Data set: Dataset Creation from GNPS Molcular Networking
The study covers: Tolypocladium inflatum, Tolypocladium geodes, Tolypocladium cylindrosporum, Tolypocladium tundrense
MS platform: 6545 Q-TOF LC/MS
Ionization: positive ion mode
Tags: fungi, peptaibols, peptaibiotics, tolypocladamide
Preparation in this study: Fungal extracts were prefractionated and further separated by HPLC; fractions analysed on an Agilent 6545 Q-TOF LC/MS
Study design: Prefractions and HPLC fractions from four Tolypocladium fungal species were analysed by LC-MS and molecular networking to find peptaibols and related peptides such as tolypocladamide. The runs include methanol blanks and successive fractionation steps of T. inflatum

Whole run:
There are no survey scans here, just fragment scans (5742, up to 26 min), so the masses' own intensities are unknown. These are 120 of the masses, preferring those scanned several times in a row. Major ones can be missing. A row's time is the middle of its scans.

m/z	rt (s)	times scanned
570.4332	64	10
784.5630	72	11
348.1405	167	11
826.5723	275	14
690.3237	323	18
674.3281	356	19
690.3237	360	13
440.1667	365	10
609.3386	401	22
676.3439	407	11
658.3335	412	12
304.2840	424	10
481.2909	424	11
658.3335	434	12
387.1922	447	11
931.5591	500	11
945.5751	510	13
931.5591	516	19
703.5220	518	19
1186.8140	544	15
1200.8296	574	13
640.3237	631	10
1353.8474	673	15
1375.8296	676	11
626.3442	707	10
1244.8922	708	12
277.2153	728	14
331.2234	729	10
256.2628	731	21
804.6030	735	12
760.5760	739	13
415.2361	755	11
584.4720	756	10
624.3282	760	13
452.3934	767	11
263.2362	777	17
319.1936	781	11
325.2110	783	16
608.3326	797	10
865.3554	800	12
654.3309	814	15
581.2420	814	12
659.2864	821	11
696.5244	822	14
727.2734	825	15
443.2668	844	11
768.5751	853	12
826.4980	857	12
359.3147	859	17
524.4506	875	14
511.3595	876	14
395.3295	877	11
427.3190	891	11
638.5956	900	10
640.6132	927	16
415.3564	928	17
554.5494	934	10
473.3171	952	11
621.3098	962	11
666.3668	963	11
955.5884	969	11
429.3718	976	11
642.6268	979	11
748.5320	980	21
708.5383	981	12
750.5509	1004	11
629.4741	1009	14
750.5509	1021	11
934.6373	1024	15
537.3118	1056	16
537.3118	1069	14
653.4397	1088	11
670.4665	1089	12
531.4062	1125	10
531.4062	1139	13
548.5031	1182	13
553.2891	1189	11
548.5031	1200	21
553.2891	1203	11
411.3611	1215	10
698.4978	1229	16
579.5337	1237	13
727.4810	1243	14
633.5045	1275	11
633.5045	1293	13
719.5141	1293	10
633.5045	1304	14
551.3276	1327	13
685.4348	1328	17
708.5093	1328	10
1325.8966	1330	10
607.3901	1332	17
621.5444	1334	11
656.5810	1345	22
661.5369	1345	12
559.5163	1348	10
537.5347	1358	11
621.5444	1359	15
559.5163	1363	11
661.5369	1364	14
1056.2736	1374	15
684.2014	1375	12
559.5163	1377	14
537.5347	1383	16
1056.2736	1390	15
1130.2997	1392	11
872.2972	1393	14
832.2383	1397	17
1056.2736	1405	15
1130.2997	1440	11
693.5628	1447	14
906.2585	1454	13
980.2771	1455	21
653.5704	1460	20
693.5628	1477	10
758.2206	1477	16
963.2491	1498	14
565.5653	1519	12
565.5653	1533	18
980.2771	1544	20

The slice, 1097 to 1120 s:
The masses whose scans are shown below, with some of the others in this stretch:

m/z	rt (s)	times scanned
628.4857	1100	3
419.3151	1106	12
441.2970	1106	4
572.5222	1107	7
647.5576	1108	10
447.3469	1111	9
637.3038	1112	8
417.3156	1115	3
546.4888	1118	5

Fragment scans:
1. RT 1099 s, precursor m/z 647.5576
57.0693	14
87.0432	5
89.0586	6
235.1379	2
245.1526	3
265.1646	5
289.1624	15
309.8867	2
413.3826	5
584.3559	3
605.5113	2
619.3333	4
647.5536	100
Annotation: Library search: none. No confident formula. Precursor loses C3H6 to 605.5113. Fragments with one fitting formula: 89.0586 C4H9O2+, 87.0432 C4H7O2+, 57.0693 C4H9+.

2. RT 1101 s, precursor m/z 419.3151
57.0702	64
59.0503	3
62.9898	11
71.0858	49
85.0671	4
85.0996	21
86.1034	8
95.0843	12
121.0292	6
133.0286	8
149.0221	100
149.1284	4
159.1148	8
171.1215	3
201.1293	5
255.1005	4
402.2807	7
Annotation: Likely formula C26H42O4 ([M+H]+, ion C26H43O4+). A better scan would help confirm this.
Peaks:
  57.0702 C4H9+
  71.0858 C5H11+
  121.0292 C7H5O2+
  133.0286 C8H5O2+
  149.0221 C8H5O3+
Structure candidates for C26H42O4 [M+H]+, most likely first:
  Diisononyl phthalate, CC(C)CCCCCCOC(=O)c1ccccc1C(=O)OCCCCCCC(C)C, p=10%
  Octyl decyl phthalate, CCCCCCCCCCOC(=O)c1ccccc1C(=O)OCCCCCCCC, p=4%
  CC(C)CCCCCCCCOC(=O)c1ccccc1C(=O)OCCCCC(C)C, p=3%
  CC(C)CCCCCCCOC(=O)c1ccccc1C(=O)OCCCCCC(C)C, p=3%
  other, p=80%

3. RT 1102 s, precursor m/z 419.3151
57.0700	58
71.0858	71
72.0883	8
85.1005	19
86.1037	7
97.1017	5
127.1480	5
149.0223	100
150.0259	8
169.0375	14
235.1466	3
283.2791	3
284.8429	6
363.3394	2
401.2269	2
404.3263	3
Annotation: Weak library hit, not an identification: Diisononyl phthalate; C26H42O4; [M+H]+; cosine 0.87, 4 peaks. Ranked ion formulas (unconfirmed): C26H43O4+ 0.79. The first would be C26H42O4 as [M+H]+. Under C26H43O4+: peaks explained: 149.0223 C8H5O3+, 127.1480 C9H19+, 97.1017 C7H13+, 85.1005 C6H13+, 71.0858 C5H11+, 57.0700 C4H9+.

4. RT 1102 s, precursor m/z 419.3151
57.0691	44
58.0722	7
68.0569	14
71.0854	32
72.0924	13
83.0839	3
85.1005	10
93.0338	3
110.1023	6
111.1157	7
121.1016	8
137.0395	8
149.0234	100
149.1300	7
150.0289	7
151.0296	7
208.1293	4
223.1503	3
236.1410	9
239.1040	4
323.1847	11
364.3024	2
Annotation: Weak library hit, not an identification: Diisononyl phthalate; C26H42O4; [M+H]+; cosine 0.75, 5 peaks. Ranked ion formulas (unconfirmed): C26H43O4+ 0.67. The first would be C26H42O4 as [M+H]+. Under C26H43O4+: fragment formulas: 149.0234 C8H5O3+, 121.1016 C9H13+, 111.1157 C8H15+, 85.1005 C6H13+, 71.0854 C5H11+, 57.0691 C4H9+.

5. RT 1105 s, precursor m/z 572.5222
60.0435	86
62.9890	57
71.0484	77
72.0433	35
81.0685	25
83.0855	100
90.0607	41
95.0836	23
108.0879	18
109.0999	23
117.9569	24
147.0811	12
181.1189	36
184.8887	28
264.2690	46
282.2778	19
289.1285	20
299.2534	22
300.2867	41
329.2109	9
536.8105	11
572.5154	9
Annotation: Tentative composition C34H70NO5+.
Peaks:
  60.0435 C2H6NO+
  71.0484 C4H7O+
  72.0433 C3H6NO+
  83.0855 C6H11+
  147.0811 C10H11O+
  264.2690 C18H34N+
  282.2778 C18H36NO+

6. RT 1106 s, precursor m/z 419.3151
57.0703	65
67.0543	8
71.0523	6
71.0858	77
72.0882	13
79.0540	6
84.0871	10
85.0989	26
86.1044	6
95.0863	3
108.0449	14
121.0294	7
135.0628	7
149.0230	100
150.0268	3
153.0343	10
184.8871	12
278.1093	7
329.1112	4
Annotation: Likely formula C26H42O4 ([M+H]+, ion C26H43O4+). A better scan would help confirm this.
Peaks:
  57.0703 C4H9+
  67.0543 C5H7+
  71.0858 C5H11+
  79.0540 C6H7+
  149.0230 C8H5O3+
Structure candidates for C26H42O4 [M+H]+, most likely first:
  Diisononyl phthalate, CC(C)CCCCCCOC(=O)c1ccccc1C(=O)OCCCCCCC(C)C, p=7%
  Octyl decyl phthalate, CCCCCCCCCCOC(=O)c1ccccc1C(=O)OCCCCCCCC, p=5%
  CC(C)CCCCCCCCOC(=O)c1ccccc1C(=O)OCCCCC(C)C, p=3%
  Dinonyl phthalate, CCCCCCCCCOC(=O)c1ccccc1C(=O)OCCCCCCCCC, p=3%
  other, p=82%

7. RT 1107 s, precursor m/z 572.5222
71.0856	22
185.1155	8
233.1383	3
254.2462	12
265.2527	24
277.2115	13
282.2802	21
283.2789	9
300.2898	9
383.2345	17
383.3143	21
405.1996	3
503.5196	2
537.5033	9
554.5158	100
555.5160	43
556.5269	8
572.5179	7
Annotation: Tentative composition C34H70NO5+.
Peaks:
  71.0856 C5H11+
  254.2462 C16H32NO+
  265.2527 C18H33O+
  282.2802 C18H36NO+
  300.2898 C18H38NO2+
  554.5158 C34H68NO4+ loss of H2O
  572.5179 C34H70NO5+ precursor

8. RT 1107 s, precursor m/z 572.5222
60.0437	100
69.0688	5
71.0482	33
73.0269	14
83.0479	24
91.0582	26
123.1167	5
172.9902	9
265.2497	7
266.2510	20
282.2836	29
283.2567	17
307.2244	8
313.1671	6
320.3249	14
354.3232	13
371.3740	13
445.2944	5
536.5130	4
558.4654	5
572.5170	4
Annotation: Tentative composition C34H70NO5+. A better scan would help confirm this.

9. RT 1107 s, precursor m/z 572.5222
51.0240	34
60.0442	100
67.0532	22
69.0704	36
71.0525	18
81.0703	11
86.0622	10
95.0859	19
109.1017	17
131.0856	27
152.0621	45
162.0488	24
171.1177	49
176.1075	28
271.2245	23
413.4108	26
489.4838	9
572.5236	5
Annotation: Tentative composition C34H70NO5+. A better scan would help confirm this.
Peaks:
  60.0442 C2H6NO+
  67.0532 C5H7+
  69.0704 C5H9+
  81.0703 C6H9+
  95.0859 C7H11+
  109.1017 C8H13+
  131.0856 C10H11+
  176.1075 C11H14NO+
  572.5236 C34H70NO5+ precursor

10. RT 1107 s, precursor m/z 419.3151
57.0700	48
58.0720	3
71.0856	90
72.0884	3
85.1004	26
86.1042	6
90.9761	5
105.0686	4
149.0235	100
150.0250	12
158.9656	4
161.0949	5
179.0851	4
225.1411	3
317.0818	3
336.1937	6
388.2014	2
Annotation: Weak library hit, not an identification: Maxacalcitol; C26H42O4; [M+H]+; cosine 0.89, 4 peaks. Ranked ion formulas (unconfirmed): C26H43O4+ 0.78. The first would be C26H42O4 as [M+H]+. Under C26H43O4+: fragment formulas: 161.0949 C11H13O+, 149.0235 C8H5O3+, 85.1004 C6H13+, 71.0856 C5H11+, 57.0700 C4H9+.

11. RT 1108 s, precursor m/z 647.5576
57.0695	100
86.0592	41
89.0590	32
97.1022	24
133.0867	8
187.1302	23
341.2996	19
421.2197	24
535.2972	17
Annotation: Tentative composition C39H76NaO5+.

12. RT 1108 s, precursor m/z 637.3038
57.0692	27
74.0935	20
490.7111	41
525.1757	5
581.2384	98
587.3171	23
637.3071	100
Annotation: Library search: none. No confident formula. Precursor loses C4H8 to 581.2384. Fragments with one fitting formula: 57.0692 C4H9+.

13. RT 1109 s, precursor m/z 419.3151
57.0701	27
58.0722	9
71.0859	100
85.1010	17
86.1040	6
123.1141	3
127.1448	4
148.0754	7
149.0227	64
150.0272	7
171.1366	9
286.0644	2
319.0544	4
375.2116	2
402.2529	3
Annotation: [M+H]+ of C26H42O4; a weak lead is Diisononyl phthalate, CC(C)CCCCCCOC(=O)c1ccccc1C(=O)OCCCCCCC(C)C or something close to it. A better scan would help confirm this.
Peaks:
  57.0701 C4H9+
  71.0859 C5H11+
  85.1010 C6H13+
  149.0227 C8H5O3+
Structure candidates for C26H42O4 [M+H]+, most likely first:
  Diisononyl phthalate, CC(C)CCCCCCOC(=O)c1ccccc1C(=O)OCCCCCCC(C)C, p=30%
  Bis(3,5,5-trimethylhexyl) phthalate, CC(CCOC(=O)c1ccccc1C(=O)OCCC(C)CC(C)(C)C)CC(C)(C)C, p=4%
  other, p=66%

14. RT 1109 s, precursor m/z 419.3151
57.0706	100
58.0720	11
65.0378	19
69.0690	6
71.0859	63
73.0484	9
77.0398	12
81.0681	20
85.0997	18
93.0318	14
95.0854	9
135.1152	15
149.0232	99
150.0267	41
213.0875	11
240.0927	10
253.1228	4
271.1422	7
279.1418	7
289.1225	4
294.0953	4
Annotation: Likely formula C26H42O4 ([M+H]+, ion C26H43O4+). A better scan would help confirm this.
Peaks:
  57.0706 C4H9+
  65.0378 C5H5+
  69.0690 C5H9+
  71.0859 C5H11+
  95.0854 C7H11+
  149.0232 C8H5O3+
Structure candidates for C26H42O4 [M+H]+, most likely first:
  Diisononyl phthalate, CC(C)CCCCCCOC(=O)c1ccccc1C(=O)OCCCCCCC(C)C, p=20%
  Octyl decyl phthalate, CCCCCCCCCCOC(=O)c1ccccc1C(=O)OCCCCCCCC, p=7%
  Dinonyl phthalate, CCCCCCCCCOC(=O)c1ccccc1C(=O)OCCCCCCCCC, p=5%
  other, p=68%

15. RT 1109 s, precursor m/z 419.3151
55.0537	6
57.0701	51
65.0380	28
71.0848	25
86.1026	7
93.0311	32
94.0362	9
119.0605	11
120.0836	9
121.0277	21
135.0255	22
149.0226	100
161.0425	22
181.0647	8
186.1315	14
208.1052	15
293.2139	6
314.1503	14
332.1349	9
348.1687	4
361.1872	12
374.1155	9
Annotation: Likely formula C26H42O4 ([M+H]+, ion C26H43O4+). A better scan would help confirm this.
Peaks:
  55.0537 C4H7+
  57.0701 C4H9+
  65.0380 C5H5+
  71.0848 C5H11+
  121.0277 C7H5O2+
  149.0226 C8H5O3+
  181.0647 C13H9O+
Structure candidates for C26H42O4 [M+H]+, most likely first:
  Diisononyl phthalate, CC(C)CCCCCCOC(=O)c1ccccc1C(=O)OCCCCCCC(C)C, p=20%
  Octyl decyl phthalate, CCCCCCCCCCOC(=O)c1ccccc1C(=O)OCCCCCCCC, p=7%
  Dinonyl phthalate, CCCCCCCCCOC(=O)c1ccccc1C(=O)OCCCCCCCCC, p=5%
  other, p=68%

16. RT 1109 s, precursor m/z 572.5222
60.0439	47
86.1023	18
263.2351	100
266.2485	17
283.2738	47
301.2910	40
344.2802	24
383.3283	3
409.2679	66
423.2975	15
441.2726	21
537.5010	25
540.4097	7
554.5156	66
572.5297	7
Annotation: Tentative composition C34H70NO5+. A better scan would help confirm this.
Peaks:
  60.0439 C2H6NO+
  263.2351 C18H31O+
  266.2485 C17H32NO+
  344.2802 C19H38NO4+
  554.5156 C34H68NO4+ loss of H2O
  572.5297 C34H70NO5+ precursor

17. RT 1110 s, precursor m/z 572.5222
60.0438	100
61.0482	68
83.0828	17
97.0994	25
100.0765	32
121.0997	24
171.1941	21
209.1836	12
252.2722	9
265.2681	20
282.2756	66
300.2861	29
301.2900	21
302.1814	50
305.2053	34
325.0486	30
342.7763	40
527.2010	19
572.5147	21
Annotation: Tentative composition C34H70NO5+. A better scan would help confirm this. Much of the strong signal is not assigned to this ion.

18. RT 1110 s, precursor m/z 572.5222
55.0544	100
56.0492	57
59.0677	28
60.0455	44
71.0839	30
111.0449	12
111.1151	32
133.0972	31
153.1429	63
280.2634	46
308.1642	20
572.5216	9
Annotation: Tentative composition C34H70NO5+. A better scan would help confirm this.

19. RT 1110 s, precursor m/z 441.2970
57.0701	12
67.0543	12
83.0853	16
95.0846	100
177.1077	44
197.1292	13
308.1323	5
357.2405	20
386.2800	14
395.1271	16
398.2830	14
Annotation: Likely Diisononyl phthalate, CC(C)CCCCCCOC(=O)c1ccccc1C(=O)OCCCCCCC(C)C or a close isomer (C26H42O4, [M+Na]+). Another ion of the same compound would help confirm this.
Peaks:
  57.0701 C4H9+
  67.0543 C5H7+
  83.0853 C6H11+
  95.0846 C7H11+

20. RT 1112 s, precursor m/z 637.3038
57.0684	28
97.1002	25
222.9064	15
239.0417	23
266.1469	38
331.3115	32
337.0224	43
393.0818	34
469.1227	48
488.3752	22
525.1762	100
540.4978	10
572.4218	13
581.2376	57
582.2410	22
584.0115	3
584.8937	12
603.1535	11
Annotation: Tentative composition C23H46N6NaO13+.
Peaks:
  97.1002 C7H13+
  525.1762 C15H30N6NaO13+
  581.2376 C19H38N6NaO13+ loss of C4H8
Structure candidates for C23H46N6O13 [M+Na]+, most likely first:
  Neomycin, NCC1OC(OC2C(CO)OC(OC3C(O)C(N)CC(N)C3OC3OC(CN)C(O)C(O)C3N)C2O)C(N)C(O)C1O, p=11%
  other, p=89%

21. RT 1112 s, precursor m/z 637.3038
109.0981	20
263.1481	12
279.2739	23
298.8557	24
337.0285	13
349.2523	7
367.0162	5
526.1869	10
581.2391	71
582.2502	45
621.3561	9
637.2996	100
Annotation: Tentatively CC(C)c1c(C(=O)Nc2ccccc2)c(-c2ccccc2)c(-c2ccc(F)cc2)n1CCC(O)CC(O)CC(=O)OC(C)(C)C (C37H43FN2O5, [M+Na]+).
Peaks:
  526.1869 C29H28FN2NaO5+•
  581.2391 C33H35FN2NaO5+ loss of C4H8
  582.2502 C33H36FN2NaO5+•
  637.2996 C37H43FN2NaO5+ precursor
Structure candidates for C37H43FN2O5 [M+Na]+, most likely first:
  CC(C)c1c(C(=O)Nc2ccccc2)c(-c2ccccc2)c(-c2ccc(F)cc2)n1CCC(O)CC(O)CC(=O)OC(C)(C)C, p=68%
  other, p=32%

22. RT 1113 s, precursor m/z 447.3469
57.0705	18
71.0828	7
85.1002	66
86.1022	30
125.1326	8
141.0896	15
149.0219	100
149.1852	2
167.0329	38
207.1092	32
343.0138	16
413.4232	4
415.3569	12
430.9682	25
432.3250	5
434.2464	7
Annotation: Likely formula C28H46O4 ([M+H]+, ion C28H47O4+).

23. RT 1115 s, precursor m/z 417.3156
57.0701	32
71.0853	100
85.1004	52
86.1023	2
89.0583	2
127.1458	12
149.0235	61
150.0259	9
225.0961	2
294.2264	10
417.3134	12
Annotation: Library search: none. No confident formula. Fragments with one fitting formula: 85.1004 C6H13+, 71.0853 C5H11+, 57.0701 C4H9+.

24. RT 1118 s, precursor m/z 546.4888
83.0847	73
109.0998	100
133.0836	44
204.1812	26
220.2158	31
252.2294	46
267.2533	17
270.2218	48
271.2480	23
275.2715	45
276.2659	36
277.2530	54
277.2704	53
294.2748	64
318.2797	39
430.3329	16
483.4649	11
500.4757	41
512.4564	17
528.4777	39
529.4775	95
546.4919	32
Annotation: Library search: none. No confident formula. Precursor loses H2O to 528.4777. Fragments with one fitting formula: 83.0847 C6H11+.

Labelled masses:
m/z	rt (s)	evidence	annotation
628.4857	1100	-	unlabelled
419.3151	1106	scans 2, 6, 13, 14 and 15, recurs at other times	tentatively Diisononyl phthalate or an isomer, C26H42O4 [M+H]+, usually a lab contaminant (perhaps background, or a peak's tail)
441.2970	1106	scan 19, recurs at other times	likely Diisononyl phthalate or an isomer, C26H42O4 [M+Na]+, usually a lab contaminant (perhaps background, or a peak's tail)
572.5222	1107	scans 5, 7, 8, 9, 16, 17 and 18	tentatively C34H70NO5+
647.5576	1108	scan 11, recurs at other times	tentatively C39H76NaO5+ (perhaps background, or a peak's tail)
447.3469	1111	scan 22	probably C28H46O4 [M+H]+
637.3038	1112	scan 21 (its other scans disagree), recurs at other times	tentatively CC(C)c1c(C(=O)Nc2ccccc2)c(-c2ccccc2)c(-c2ccc(F)cc2)n1CCC(O)CC(O)CC(=O)OC(C)(C)C, C37H43FN2O5 [M+Na]+ (perhaps background, or a peak's tail)
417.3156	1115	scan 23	unlabelled
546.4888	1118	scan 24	unlabelled